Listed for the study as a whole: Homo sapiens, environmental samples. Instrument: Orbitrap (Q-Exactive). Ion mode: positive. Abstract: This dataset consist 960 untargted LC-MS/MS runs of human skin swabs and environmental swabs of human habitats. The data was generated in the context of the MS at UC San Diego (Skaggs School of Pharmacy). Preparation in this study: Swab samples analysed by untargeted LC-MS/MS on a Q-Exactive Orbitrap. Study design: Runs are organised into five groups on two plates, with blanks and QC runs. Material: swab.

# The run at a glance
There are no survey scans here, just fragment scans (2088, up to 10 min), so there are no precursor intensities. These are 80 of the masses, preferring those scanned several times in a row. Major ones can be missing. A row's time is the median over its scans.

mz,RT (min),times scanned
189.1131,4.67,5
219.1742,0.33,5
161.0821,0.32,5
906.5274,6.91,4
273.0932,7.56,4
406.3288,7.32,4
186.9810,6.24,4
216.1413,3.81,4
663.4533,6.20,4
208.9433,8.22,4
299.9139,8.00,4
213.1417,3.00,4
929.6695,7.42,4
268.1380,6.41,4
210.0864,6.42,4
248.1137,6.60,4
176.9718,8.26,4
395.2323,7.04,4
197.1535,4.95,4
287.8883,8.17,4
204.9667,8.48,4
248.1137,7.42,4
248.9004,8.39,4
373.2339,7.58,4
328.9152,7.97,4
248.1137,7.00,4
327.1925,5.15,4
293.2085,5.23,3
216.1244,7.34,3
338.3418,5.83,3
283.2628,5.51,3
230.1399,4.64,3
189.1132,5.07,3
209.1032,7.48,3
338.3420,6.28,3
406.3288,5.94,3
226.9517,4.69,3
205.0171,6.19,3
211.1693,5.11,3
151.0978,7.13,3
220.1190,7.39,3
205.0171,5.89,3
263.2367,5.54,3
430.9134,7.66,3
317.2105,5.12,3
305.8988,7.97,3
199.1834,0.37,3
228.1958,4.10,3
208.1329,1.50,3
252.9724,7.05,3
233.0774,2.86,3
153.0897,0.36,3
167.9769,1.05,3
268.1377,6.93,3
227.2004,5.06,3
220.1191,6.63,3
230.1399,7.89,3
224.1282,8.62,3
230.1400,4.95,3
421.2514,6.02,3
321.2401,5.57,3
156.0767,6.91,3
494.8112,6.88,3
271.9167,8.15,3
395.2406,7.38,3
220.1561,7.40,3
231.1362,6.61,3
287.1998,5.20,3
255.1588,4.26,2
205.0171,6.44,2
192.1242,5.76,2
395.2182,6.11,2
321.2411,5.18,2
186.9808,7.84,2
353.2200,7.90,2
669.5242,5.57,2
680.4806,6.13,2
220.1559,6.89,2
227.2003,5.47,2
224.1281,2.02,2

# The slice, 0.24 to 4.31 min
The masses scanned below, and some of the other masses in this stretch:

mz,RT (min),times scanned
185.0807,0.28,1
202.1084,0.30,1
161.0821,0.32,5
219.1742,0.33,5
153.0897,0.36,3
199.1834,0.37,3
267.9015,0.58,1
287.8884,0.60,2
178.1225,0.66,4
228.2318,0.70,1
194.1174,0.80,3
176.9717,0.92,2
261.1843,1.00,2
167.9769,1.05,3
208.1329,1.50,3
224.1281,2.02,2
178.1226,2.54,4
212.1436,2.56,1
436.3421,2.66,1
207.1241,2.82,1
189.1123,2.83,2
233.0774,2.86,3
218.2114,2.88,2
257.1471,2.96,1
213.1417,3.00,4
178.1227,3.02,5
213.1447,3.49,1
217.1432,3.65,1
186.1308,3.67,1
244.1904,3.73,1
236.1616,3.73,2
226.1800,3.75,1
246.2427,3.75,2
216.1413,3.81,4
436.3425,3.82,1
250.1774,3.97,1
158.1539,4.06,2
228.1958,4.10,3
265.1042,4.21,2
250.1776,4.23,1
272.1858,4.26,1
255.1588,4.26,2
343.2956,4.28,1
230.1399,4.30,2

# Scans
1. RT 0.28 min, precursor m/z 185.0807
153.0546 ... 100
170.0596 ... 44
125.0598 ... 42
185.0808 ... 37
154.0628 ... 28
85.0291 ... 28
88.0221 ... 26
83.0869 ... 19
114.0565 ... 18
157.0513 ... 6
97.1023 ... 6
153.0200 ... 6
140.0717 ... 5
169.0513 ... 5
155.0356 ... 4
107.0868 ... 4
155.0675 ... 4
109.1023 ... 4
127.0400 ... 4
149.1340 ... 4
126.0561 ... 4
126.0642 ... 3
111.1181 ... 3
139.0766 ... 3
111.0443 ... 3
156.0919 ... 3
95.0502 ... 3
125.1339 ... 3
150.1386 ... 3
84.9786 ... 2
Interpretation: C9H13O4+; most likely C9H12O4 as [M+H]+. No structure assigned. Confidence 0.96. Class: Phenols.
Annotated peaks: m/z 185.0808 precursor; m/z 154.0628 C8H10O3+•; m/z 153.0546 C8H9O3+ loss of CH4O; m/z 125.0598 C7H9O2+ loss of C2H4O2; m/z 97.1023 C7H13+ loss of C2O4; m/z 85.0291 C4H5O2+

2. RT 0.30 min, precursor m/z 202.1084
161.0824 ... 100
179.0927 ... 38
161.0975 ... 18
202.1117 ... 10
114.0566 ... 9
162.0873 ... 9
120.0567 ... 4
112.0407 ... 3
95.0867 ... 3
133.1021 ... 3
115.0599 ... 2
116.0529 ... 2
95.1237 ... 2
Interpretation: Composition C10H12N5+; not identified further. Confidence 0.99.
Annotated peaks: m/z 161.0824 C8H9N4+ loss of C2H3N

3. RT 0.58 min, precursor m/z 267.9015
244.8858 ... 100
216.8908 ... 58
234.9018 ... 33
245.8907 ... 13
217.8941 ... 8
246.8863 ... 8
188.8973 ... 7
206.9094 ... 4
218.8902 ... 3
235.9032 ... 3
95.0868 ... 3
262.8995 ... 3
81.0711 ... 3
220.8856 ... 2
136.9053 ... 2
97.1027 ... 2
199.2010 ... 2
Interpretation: Reads as inorganic or metal-containing ion. Confidence 0.80.

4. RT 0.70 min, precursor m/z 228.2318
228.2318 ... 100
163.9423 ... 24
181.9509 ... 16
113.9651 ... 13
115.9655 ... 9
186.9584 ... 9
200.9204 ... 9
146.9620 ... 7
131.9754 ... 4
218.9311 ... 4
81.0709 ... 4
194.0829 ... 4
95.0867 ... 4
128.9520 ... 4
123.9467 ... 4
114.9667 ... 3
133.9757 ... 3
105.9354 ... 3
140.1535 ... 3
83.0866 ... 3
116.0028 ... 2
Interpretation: Ion formula probably C14H30NO+. This scan alone may not settle the call.

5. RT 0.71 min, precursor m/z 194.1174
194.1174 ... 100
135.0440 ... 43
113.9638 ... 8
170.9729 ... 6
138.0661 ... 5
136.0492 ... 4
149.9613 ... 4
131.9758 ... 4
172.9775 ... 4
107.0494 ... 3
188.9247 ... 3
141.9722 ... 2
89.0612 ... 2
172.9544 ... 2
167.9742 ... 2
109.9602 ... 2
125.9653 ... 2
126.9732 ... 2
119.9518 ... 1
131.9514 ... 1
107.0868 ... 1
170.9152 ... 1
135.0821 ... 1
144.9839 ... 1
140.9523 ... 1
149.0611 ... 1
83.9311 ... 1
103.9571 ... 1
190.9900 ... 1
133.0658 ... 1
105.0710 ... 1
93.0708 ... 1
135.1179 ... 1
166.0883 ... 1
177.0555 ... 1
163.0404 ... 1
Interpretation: Composition C11H16NO2+; not identified further. This scan alone may not settle the call. Confidence 0.97.
Annotated peaks: m/z 194.1174 precursor; m/z 135.0440 C8H7O2+ loss of C3H9N; m/z 107.0494 C7H7O+ loss of C4H9NO

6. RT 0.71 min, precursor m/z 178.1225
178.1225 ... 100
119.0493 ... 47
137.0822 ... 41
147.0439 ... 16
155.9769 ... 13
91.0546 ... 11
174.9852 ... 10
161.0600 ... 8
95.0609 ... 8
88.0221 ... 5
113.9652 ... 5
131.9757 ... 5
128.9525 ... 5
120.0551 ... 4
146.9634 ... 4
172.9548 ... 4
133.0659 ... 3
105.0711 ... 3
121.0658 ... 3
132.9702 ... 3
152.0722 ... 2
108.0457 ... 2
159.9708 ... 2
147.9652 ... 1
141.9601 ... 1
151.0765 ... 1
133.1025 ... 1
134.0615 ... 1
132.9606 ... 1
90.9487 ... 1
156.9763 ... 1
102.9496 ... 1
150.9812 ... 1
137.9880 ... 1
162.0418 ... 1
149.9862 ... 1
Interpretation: Ion formula probably C11H16NO+. This scan alone may not settle the call.

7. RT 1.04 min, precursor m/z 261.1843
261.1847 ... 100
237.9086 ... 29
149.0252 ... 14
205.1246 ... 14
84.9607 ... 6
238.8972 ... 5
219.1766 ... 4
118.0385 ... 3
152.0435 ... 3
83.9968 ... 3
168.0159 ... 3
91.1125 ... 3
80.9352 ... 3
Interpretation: Ion formula probably C17H25O2+. This spectrum alone may not be enough to confirm it.

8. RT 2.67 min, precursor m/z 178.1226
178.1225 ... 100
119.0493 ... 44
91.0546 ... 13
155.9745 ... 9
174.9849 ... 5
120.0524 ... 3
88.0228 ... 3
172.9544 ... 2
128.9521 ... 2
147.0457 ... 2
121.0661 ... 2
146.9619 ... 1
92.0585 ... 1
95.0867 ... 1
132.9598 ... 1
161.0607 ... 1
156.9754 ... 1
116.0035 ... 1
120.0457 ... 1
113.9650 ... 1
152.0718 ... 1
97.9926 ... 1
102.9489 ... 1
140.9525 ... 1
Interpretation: Composition C11H16NO+; not identified further. Confidence 1.00.
Annotated peaks: m/z 178.1225 precursor; m/z 119.0493 C8H7O+ loss of C3H9N; m/z 91.0546 C7H7+ loss of C4H9NO

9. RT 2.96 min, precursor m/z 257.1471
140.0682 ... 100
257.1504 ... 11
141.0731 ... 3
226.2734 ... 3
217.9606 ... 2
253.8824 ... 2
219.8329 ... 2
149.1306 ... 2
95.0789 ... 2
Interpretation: Composition C10H22N2NaO4+; not identified further. Confidence 0.96. Class: Carboxylic acids and derivatives.
Annotated peaks: m/z 257.1504 precursor; m/z 140.0682 C5H11NNaO2+

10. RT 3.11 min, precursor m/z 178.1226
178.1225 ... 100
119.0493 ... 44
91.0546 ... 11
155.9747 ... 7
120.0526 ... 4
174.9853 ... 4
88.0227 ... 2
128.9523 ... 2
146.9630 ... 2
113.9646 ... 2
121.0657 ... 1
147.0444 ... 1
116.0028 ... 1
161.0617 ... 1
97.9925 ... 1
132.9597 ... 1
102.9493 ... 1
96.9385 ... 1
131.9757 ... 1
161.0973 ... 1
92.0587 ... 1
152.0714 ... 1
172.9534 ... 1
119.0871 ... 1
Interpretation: Composition C11H16NO+; not identified further. Confidence 1.00.
Annotated peaks: m/z 178.1225 precursor; m/z 119.0493 C8H7O+ loss of C3H9N; m/z 91.0546 C7H7+ loss of C4H9NO

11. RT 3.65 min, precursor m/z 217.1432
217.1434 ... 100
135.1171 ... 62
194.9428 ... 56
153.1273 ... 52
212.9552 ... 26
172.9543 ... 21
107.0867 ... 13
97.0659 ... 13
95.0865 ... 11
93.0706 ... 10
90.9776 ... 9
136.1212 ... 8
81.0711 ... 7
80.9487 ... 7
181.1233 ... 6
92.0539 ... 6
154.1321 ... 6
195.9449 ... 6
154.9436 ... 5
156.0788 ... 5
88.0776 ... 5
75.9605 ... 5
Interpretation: C11H21O4+; most likely C11H20O4 as [M+H]+. No structure assigned. Confidence 0.92.
Candidates for C11H20O4 [M+H]+, with the chance of each: Undecanedioic acid, O=C(O)CCCCCCCCCC(=O)O (30%); not listed (70%)
Annotated peaks: m/z 217.1434 precursor; m/z 181.1233 C11H17O2+ loss of 2 H2O; m/z 153.1273 C10H17O+ loss of CH2O2 + H2O; m/z 135.1171 C10H15+; m/z 97.0659 C6H9O+; m/z 95.0865 C7H11+; m/z 93.0706 C7H9+

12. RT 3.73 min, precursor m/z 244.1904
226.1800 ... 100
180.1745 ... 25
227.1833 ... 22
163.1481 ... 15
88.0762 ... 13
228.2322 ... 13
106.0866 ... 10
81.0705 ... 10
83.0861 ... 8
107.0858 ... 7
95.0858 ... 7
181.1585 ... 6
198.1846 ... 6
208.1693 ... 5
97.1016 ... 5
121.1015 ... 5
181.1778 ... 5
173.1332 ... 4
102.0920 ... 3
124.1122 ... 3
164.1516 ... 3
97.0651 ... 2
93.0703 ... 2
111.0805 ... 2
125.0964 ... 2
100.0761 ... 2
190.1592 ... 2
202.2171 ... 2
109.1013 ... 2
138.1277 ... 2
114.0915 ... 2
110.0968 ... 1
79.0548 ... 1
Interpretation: C13H26NO3+; most likely C13H25NO3 as [M+H]+. No structure assigned. Confidence 0.95. Class: Fatty Acyls.
Candidates for C13H25NO3 [M+H]+, with the chance of each: 13-amino-13-oxotridecanoic acid, NC(=O)CCCCCCCCCCCC(=O)O (in silico) (21%); not listed (79%)
Annotated peaks: m/z 226.1800 C13H24NO2+ loss of H2O; m/z 208.1693 C13H22NO+ loss of 2 H2O; m/z 198.1846 C12H24NO+ loss of CH2O2; m/z 181.1585 C12H21O+ loss of CH5NO2; m/z 180.1745 C12H22N+ loss of CH2O2 + H2O; m/z 163.1481 C12H19+; m/z 121.1015 C9H13+; m/z 107.0858 C8H11+; m/z 106.0866 C4H12NO2+; m/z 97.1016 C7H13+; m/z 95.0858 C7H11+; m/z 88.0762 C4H10NO+; m/z 83.0861 C6H11+; m/z 81.0705 C6H9+

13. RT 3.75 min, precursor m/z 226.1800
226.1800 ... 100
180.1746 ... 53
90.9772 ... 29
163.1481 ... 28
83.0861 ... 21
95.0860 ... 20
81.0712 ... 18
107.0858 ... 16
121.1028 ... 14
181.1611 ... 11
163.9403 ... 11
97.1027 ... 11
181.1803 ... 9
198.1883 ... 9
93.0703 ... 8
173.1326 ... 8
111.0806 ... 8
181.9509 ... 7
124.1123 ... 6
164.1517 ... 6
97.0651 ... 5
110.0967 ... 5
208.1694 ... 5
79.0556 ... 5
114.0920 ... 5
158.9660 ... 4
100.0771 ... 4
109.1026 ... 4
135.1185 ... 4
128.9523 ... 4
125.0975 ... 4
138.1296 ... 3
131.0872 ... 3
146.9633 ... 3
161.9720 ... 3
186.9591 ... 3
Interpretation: Appears at about the same time as scan 12, and the two masses fit one molecule, C13H25NO3, as [M+H]+ there and [M+H-H2O]+ here. That would make the ion C13H24NO2+.
Candidates, with the chance of each: 13-amino-13-oxotridecanoic acid, NC(=O)CCCCCCCCCCCC(=O)O as [M+H-H2O]+ (in silico) (9%); azacyclotetradecane-2,14-dione, O=C1CCCCCCCCCCCC(=O)N1 as [M+H]+ (3%); 12-(methylamino)-12-oxododecanoic acid, CNC(=O)CCCCCCCCCCC(=O)O as [M+H-H2O]+ (3%); not listed (85%)
Annotated peaks: m/z 226.1800 precursor; m/z 208.1694 C13H22NO+ loss of H2O; m/z 180.1746 C12H22N+ loss of CH2O2; m/z 173.1326 C13H17+ loss of 2 H2O + NH3; m/z 163.1481 C12H19+ loss of CH5NO2; m/z 124.1123 C8H14N+; m/z 114.0920 C6H12NO+; m/z 111.0806 C7H11O+; m/z 110.0967 C7H12N+; m/z 107.0858 C8H11+; m/z 97.0651 C6H9O+; m/z 95.0860 C7H11+; m/z 93.0703 C7H9+; m/z 83.0861 C6H11+

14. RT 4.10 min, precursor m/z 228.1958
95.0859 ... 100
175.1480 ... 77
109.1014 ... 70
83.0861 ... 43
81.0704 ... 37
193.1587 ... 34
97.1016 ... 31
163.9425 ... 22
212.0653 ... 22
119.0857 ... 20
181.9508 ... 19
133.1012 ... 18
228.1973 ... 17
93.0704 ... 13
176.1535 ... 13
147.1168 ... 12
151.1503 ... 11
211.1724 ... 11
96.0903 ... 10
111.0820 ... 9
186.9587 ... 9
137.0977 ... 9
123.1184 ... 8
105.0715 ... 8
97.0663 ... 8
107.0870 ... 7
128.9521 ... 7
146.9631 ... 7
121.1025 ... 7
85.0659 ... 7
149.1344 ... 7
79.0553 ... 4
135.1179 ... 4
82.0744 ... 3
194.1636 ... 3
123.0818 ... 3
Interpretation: Composition C13H26NO2+; not identified further. Confidence 1.00. Class: Fatty Acyls.
Annotated peaks: m/z 228.1973 precursor; m/z 193.1587 C13H21O+ loss of H2O + NH3; m/z 175.1480 C13H19+ loss of 2 H2O + NH3; m/z 147.1168 C11H15+; m/z 133.1012 C10H13+; m/z 119.0857 C9H11+; m/z 109.1014 C8H13+; m/z 97.1016 C7H13+; m/z 95.0859 C7H11+; m/z 93.0704 C7H9+; m/z 83.0861 C6H11+; m/z 81.0704 C6H9+

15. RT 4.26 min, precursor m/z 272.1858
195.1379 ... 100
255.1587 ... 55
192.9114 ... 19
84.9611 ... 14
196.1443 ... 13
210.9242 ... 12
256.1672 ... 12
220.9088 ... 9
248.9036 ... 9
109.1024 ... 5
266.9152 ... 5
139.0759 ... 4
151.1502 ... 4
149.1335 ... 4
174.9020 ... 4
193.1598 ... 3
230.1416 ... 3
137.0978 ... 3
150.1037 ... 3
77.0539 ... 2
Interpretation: C14H26NO4+; most likely C14H22O4 as [M+NH4]+. No structure assigned. Confidence 0.97.
Annotated peaks: m/z 255.1587 C14H23O4+ loss of NH3; m/z 195.1379 C12H19O2+ loss of C2H7NO2

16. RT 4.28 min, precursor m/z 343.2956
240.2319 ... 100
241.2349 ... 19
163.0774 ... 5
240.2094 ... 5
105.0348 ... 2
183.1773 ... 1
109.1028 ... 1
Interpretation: Composition C19H39N2O3+; not identified further. Confidence 1.00. Class: Carboxylic acids and derivatives.
Annotated peaks: m/z 240.2319 C15H30NO+

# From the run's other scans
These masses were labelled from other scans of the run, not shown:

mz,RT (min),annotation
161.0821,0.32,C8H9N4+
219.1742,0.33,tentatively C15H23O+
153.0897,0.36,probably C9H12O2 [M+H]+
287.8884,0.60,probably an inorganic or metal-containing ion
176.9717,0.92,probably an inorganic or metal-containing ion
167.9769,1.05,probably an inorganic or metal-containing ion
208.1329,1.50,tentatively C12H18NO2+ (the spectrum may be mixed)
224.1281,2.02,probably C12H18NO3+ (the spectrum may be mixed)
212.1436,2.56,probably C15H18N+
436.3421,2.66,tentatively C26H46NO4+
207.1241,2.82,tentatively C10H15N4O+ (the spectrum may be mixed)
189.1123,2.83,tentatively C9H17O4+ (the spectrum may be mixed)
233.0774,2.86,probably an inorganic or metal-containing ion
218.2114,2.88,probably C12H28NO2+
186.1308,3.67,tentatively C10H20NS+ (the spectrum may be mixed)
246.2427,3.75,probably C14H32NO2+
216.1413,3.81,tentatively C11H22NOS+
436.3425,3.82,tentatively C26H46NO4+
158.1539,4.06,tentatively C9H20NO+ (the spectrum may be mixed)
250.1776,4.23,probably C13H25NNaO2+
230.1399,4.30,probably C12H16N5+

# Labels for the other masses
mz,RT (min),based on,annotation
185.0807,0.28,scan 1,probably C9H12O4 [M+H]+
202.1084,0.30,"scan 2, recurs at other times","C10H12N5+ (perhaps background, or a peak's tail)"
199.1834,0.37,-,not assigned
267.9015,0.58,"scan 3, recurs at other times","probably an inorganic or metal-containing ion (perhaps background, or a peak's tail)"
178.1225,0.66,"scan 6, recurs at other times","tentatively C11H16NO+ (perhaps background, or a peak's tail)"
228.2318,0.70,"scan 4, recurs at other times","tentatively C14H30NO+ (perhaps background, or a peak's tail)"
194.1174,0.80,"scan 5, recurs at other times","probably C11H16NO2+ (perhaps background, or a peak's tail)"
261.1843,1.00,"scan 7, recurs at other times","tentatively C17H25O2+ (perhaps background, or a peak's tail)"
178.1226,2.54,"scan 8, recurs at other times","C11H16NO+ (perhaps background, or a peak's tail)"
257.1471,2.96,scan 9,C10H22N2NaO4+
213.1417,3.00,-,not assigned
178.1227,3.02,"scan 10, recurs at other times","C11H16NO+ (perhaps background, or a peak's tail)"
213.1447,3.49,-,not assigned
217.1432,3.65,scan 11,probably C11H20O4 [M+H]+
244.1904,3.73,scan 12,probably C13H25NO3 [M+H]+
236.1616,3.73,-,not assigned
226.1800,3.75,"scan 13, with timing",probably [M+H-H2O]+ of the molecule that gives 244.1904 (C13H25NO3)
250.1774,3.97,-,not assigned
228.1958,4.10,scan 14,C13H26NO2+
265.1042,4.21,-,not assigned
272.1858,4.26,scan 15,probably C14H22O4 [M+NH4]+
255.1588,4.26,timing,probably [M+H]+ of the molecule that gives 272.1858 (C14H22O4)
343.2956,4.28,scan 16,C19H39N2O3+

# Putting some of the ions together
- At 3.73 min, 2 masses probably come from one molecule, C13H25NO3: 244.1904 [M+H]+ and 226.1800 [M+H-H2O]+.
- At 4.26 min, 2 masses probably come from one molecule, C14H22O4: 272.1858 [M+NH4]+ and 255.1588 [M+H]+.